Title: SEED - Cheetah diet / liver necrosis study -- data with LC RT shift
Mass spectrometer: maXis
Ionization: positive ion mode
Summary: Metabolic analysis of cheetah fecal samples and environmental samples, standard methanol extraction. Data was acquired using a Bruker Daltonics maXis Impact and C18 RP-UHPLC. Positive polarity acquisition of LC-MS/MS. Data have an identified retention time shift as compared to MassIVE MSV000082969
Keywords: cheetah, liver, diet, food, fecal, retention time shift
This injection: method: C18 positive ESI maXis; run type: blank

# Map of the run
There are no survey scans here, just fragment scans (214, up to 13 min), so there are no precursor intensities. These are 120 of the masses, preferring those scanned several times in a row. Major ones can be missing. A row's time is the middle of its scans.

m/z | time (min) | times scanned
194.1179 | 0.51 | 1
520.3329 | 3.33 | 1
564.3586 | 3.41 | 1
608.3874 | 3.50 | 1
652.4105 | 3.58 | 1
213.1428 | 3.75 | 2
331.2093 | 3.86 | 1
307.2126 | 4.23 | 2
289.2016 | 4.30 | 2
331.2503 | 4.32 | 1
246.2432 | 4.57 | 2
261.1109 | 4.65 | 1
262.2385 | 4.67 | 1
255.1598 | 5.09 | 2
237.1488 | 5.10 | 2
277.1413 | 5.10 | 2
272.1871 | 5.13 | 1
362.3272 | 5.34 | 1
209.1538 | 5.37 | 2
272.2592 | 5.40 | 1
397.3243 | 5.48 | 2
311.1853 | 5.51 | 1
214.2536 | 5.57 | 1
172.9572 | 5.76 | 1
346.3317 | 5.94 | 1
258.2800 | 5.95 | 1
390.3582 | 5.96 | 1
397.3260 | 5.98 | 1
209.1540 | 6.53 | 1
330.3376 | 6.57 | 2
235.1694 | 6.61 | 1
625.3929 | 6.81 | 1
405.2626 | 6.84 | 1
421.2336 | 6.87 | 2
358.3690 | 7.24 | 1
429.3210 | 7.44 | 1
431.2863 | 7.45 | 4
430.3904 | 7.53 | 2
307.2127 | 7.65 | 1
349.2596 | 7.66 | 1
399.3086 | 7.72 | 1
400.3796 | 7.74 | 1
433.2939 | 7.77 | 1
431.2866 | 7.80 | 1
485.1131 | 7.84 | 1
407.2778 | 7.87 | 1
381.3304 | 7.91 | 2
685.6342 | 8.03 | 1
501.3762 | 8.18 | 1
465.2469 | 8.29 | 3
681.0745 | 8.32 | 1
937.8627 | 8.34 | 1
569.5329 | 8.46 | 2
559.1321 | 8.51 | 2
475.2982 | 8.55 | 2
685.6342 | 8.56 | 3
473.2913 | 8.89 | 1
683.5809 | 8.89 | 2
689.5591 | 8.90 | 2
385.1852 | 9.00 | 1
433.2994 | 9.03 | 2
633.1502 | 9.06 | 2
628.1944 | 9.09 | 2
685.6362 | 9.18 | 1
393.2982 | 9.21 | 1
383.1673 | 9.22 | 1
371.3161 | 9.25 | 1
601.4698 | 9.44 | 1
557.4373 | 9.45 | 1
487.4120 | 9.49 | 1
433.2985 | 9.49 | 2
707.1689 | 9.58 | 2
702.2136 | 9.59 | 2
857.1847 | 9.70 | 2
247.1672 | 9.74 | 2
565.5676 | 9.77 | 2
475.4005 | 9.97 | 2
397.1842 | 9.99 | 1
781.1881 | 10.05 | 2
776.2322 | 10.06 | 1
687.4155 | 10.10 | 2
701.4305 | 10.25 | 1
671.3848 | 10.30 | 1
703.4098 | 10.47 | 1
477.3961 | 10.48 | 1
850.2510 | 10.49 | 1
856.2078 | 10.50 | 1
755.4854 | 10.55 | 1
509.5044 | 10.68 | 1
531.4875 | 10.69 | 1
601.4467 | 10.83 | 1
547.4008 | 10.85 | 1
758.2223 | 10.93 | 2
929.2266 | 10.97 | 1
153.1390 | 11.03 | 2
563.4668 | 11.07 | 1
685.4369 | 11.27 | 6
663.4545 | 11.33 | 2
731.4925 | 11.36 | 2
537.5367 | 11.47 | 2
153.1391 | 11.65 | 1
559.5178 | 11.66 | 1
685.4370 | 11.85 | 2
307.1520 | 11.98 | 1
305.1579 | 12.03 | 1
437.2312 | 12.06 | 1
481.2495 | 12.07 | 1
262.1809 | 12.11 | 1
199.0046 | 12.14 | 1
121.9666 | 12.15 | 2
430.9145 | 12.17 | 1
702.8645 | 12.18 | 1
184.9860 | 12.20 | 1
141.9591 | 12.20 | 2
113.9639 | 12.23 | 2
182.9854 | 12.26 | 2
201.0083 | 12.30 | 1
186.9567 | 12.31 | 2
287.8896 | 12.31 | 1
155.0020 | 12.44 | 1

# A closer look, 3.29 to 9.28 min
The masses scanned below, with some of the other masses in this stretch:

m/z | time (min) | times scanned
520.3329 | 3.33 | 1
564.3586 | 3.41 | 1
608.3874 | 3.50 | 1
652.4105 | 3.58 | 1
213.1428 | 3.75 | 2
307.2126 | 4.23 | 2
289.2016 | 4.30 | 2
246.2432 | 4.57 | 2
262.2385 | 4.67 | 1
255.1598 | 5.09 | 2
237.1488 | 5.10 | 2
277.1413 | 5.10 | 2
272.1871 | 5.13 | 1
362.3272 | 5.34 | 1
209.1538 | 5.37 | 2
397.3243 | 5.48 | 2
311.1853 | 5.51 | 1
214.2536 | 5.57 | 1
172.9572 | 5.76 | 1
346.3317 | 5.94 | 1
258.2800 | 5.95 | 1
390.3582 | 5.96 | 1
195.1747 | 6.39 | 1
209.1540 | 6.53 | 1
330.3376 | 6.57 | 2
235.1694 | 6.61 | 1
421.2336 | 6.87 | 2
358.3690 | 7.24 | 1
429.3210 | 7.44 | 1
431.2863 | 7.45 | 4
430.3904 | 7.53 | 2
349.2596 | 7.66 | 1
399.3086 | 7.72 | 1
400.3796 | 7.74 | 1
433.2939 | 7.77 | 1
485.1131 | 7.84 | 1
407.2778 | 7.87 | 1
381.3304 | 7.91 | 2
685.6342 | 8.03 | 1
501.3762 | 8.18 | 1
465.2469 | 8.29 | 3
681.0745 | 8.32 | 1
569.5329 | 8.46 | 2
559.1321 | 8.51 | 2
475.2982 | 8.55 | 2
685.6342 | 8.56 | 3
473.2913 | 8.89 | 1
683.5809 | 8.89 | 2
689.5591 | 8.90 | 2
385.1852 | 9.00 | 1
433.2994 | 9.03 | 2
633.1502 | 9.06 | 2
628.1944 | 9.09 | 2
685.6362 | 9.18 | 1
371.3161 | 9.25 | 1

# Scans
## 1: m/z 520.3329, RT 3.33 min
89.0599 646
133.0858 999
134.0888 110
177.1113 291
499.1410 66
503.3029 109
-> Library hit: undecaethylene glycol; C22H46O12; [M+NH4]+; OCCOCCOCCOCCOCCOCCOCCOCCOCCOCCOCCO. (Organooxygen compounds).
Fragment ions: 89.0599 C4H9O2+ from *CCOCCO; 133.0858 C6H13O3+ from *CCOCCOCCO; 177.1113 C8H17O4+ from *CCOCCOCCOCCO

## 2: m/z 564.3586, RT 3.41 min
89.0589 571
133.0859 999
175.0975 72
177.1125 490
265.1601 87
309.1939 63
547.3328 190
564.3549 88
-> [M+NH4]+ of C24H50O13: dodecaethylene glycol, OCCOCCOCCOCCOCCOCCOCCOCCOCCOCCOCCOCCO. Class: Organooxygen compounds.
Chance of each structure for C24H50O13 [M+NH4]+: dodecaethylene glycol, OCCOCCOCCOCCOCCOCCOCCOCCOCCOCCOCCOCCO (95%); none of these (5%)
Fragment ions: 89.0589 C4H9O2+ from *CCOCCO; 133.0859 C6H13O3+ from *CCOCCOCCO; 177.1125 C8H17O4+ from *CCOCCOCCOCCO; 547.3328 C24H51O13+; 564.3549 C24H54NO13+ precursor

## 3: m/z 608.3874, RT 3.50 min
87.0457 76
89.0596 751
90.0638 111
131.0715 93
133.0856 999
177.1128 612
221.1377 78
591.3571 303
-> Level 3: C26H54O14 | [M+NH4]+ | HO-PEG13-OH or isomer | OCCOCCOCCOCCOCCOCCOCCOCCOCCOCCOCCOCCOCCO.
Fragment ions: 89.0596 C4H9O2+; 133.0856 C6H13O3+; 177.1128 C8H17O4+; 221.1377 C10H21O5+

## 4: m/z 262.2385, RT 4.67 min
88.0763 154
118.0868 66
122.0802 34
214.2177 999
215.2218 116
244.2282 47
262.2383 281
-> Unknown.

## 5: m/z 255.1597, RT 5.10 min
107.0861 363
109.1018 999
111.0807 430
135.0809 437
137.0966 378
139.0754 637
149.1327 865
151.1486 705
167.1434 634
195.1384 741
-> The ion is C14H23O4+.
Fragment ions: 107.0861 C8H11+; 109.1018 C8H13+; 111.0807 C7H11O+; 135.0809 C9H11O+; 137.0966 C9H13O+; 139.0754 C8H11O2+; 149.1327 C11H17+; 151.1486 C11H19+; 167.1434 C11H19O+; 195.1384 C12H19O2+

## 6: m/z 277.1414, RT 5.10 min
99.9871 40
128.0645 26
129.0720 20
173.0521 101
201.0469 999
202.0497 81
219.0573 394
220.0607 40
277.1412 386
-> The ion is C14H22NaO4+. Another ion of the same compound would help confirm this. Some main peaks are unassigned, so the spectrum may be mixed.

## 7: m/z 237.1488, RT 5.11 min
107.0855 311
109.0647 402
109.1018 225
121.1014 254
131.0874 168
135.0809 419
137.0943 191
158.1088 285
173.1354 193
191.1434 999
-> C14H21O3+; most likely C14H20O3 as [M+H]+. No structure assigned.
Fragment ions: 107.0855 C8H11+; 109.0647 C7H9O+; 109.1018 C8H13+; 121.1014 C9H13+; 135.0809 C9H11O+; 158.1088 C12H14+•; 191.1434 C13H19O+

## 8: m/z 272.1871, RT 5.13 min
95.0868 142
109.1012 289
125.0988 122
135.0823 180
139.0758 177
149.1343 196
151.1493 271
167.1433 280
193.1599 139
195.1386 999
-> No annotation.

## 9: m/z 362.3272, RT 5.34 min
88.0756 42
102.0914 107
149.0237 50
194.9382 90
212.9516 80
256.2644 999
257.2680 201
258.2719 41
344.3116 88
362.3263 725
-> Tentative formulas, best first: C20H44NO4+, score 0.48.

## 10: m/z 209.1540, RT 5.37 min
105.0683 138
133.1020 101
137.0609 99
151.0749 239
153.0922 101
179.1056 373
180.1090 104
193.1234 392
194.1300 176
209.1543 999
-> Tentative composition C13H21O2+. The call may need more than this one scan.

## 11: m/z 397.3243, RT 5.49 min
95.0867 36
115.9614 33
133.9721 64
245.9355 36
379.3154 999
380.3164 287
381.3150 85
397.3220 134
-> Tentative formulas, best first: C23H45N2OS+, score 0.14.

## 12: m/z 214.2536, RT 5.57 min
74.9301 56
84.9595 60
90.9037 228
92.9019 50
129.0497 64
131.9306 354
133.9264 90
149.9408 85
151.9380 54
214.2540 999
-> Reads as inorganic or metal-containing ion.

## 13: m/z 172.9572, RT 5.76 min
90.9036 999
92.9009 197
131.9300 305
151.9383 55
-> Reads as inorganic or metal-containing ion.

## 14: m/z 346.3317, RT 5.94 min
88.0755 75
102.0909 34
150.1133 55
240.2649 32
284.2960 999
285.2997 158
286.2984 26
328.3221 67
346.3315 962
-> Tentatively 2-[2-(2-hydroxyethoxy)ethyl-tetradecylamino]ethanol, CCCCCCCCCCCCCCN(CCO)CCOCCO or a related isomer (C20H43NO3, [M+H]+). Class: Organonitrogen compounds.
Fragment ions: 88.0755 C4H10NO+; 150.1133 C6H16NO3+; 284.2960 C18H38NO+; 328.3221 C20H42NO2+; 346.3315 C20H44NO3+ precursor

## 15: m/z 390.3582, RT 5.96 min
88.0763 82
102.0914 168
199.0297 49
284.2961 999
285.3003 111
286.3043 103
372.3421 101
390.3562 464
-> C22H48NO4+; most likely C22H47NO4 as [M+H]+. No structure assigned.
Chance of each structure for C22H47NO4 [M+H]+: CCCCCCCCCCCCCCN(CCO)CCOCCOCCO (in silico) (13%); none of these (87%)
Fragment ions: 88.0763 C4H10NO+; 102.0914 C5H12NO+; 284.2961 C18H38NO+; 390.3562 C22H48NO4+ precursor

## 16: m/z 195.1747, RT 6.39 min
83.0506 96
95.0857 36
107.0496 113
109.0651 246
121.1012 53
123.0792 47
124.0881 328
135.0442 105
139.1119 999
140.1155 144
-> The ion is C13H23O+.
Fragment ions: 109.0651 C7H9O+; 121.1012 C9H13+; 139.1119 C9H15O+

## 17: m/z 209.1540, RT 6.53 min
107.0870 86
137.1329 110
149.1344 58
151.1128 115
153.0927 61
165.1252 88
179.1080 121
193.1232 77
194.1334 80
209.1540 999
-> Tentative composition C13H21O2+.

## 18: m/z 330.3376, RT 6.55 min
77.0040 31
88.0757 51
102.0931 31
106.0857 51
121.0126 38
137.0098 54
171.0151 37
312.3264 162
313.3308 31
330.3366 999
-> The ion is C20H44NO2+.

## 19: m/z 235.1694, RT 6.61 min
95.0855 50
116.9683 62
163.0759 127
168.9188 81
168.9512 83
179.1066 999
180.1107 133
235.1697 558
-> Likely 3,5-Ditert-butyl-4-hydroxybenzaldehyde, CC(C)(C)c1cc(C=O)cc(C(C)(C)C)c1O (C15H22O2, [M+H]+).
Chance of each structure for C15H22O2 [M+H]+: 3,5-Ditert-butyl-4-hydroxybenzaldehyde, CC(C)(C)c1cc(C=O)cc(C(C)(C)C)c1O (88%); 3,5-Di-tert-butylsalicylaldehyde, CC(C)(C)c1cc(C=O)c(O)c(C(C)(C)C)c1 (5%); none of these (7%)
Fragment ions: 95.0855 C7H11+; 163.0759 C10H11O2+; 179.1066 C11H15O2+ from *c1cc(C=O)cc(C(C)(C)C)c1O; 235.1697 C15H23O2+ precursor

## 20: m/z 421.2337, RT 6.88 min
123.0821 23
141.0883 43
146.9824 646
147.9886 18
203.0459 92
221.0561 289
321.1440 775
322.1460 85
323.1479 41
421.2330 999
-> C18H39NaO7P+; most likely C18H39O7P as [M+Na]+. No structure assigned. Class: Organic phosphoric acids and derivatives.
Chance of each structure for C18H39O7P [M+Na]+: Tri(butoxyethyl)phosphate, CCCCOCCOP(=O)(OCCOCCCC)OCCOCCCC (17%); none of these (83%)
Fragment ions: 141.0883 C6H14NaO2+; 146.9824 C2H5NaO4P+; 321.1440 C12H27NaO6P+; 421.2330 C18H39NaO7P+ precursor

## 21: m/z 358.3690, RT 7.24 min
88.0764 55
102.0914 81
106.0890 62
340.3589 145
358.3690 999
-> The ion is C22H48NO2+. Class: Organonitrogen compounds.
Chance of each structure for C22H47NO2 [M+H]+: Stearyldiethanolamine, CCCCCCCCCCCCCCCCCCN(CCO)CCO (45%); none of these (55%)
Fragment ions: 88.0764 C4H10NO+; 102.0914 C5H12NO+; 340.3589 C22H46NO+; 358.3690 C22H48NO2+ precursor

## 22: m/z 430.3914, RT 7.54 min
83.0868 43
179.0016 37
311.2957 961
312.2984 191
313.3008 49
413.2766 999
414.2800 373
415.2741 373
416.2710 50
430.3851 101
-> Tentative composition C25H52NO4+. Some main peaks are unassigned, so the spectrum may be mixed.

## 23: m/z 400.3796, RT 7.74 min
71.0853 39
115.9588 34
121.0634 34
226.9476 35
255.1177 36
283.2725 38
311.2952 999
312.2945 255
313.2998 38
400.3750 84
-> Tentatively 2-hydroxyethyl-dimethyl-(2-octadecanoyloxyethyl)azanium, CCCCCCCCCCCCCCCCCC(=O)OCC[N+](C)(C)CCO or a related isomer (C24H50NO3, [M]+).
Chance of each structure for C24H50NO3 [M]+: 2-hydroxyethyl-dimethyl-(2-octadecanoyloxyethyl)azanium, CCCCCCCCCCCCCCCCCC(=O)OCC[N+](C)(C)CCO (42%); none of these (58%)
Fragment ions: 311.2952 C20H39O2+; 400.3750 C24H50NO3+ precursor

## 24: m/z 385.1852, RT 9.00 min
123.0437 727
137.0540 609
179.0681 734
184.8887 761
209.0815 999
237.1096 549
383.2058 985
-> Tentatively Artesunate, CC1CCC2C(C)C(OC(=O)CCC(=O)O)OC3OC4(C)CCC1C32OO4 (C19H28O8, [M+H]+).

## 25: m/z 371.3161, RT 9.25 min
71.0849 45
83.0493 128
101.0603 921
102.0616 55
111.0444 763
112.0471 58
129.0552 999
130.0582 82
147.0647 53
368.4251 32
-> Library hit: Di(2-ethylhexyl) adipate; C22H42O4; [M+H]+; CCCCC(CC)COC(=O)CCCCC(=O)OCC(CC)CCCC. Stereochemistry is not determined. Class: Lipids and lipid-like molecules > Fatty Acyls.
Fragment ions: 71.0849 C5H11+; 83.0493 C5H7O+; 101.0603 C5H9O2+; 111.0444 C6H7O2+; 129.0552 C6H9O3+; 147.0647 C6H11O4+

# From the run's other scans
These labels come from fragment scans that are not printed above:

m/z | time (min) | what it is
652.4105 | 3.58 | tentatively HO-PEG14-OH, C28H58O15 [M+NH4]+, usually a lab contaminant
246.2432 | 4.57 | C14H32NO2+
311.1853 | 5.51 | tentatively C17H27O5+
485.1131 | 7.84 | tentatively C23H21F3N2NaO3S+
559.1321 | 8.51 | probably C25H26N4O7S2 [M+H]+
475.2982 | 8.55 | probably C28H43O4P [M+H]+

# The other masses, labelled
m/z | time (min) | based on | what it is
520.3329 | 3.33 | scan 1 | putatively undecaethylene glycol, C22H46O12 [M+NH4]+, usually a lab contaminant
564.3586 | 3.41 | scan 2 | dodecaethylene glycol, C24H50O13 [M+NH4]+, usually a lab contaminant
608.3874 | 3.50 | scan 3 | tentatively HO-PEG13-OH or an isomer, C26H54O14 [M+NH4]+, usually a lab contaminant
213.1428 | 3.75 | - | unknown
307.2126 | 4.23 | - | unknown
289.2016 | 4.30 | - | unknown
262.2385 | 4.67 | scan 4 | unknown
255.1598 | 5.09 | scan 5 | C14H23O4+
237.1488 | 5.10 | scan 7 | probably C14H20O3 [M+H]+
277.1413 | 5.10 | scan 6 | probably C14H22NaO4+ (the spectrum may be mixed)
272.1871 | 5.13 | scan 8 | unknown
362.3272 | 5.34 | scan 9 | unknown
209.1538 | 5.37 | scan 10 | tentatively C13H21O2+
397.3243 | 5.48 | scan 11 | unknown
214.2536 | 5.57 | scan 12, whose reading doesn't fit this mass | unknown
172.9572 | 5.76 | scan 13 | probably an inorganic or metal-containing ion
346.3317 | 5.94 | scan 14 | tentatively 2-[2-(2-hydroxyethoxy)ethyl-tetradecylamino]ethanol or an isomer, C20H43NO3 [M+H]+, usually a lab contaminant
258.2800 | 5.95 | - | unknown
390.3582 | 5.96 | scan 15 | probably C22H47NO4 [M+H]+
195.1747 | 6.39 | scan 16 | C13H23O+
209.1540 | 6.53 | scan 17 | tentatively C13H21O2+
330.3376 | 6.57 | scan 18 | probably C20H44NO2+
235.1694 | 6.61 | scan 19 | likely 3,5-Ditert-butyl-4-hydroxybenzaldehyde, C15H22O2 [M+H]+, usually a lab contaminant
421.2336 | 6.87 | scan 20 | probably C18H39O7P [M+Na]+
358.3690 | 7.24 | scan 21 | C22H48NO2+
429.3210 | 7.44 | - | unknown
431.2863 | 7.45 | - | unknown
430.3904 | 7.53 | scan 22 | tentatively C25H52NO4+ (the spectrum may be mixed)
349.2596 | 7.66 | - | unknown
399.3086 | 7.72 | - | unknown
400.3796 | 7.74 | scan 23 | tentatively 2-hydroxyethyl-dimethyl-(2-octadecanoyloxyethyl)azanium or an isomer, C24H50NO3 [M]+, usually a lab contaminant
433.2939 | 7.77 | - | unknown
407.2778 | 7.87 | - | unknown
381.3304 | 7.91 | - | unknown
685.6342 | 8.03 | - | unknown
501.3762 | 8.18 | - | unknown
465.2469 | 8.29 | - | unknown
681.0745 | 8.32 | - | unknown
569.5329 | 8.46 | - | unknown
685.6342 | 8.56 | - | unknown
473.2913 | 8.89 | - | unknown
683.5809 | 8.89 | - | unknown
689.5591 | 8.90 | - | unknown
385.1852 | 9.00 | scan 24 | tentatively Artesunate, C19H28O8 [M+H]+
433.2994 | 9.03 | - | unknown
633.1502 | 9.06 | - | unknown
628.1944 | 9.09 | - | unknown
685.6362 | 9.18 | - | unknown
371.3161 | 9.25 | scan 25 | putatively Di(2-ethylhexyl) adipate, C22H42O4 [M+H]+, usually a lab contaminant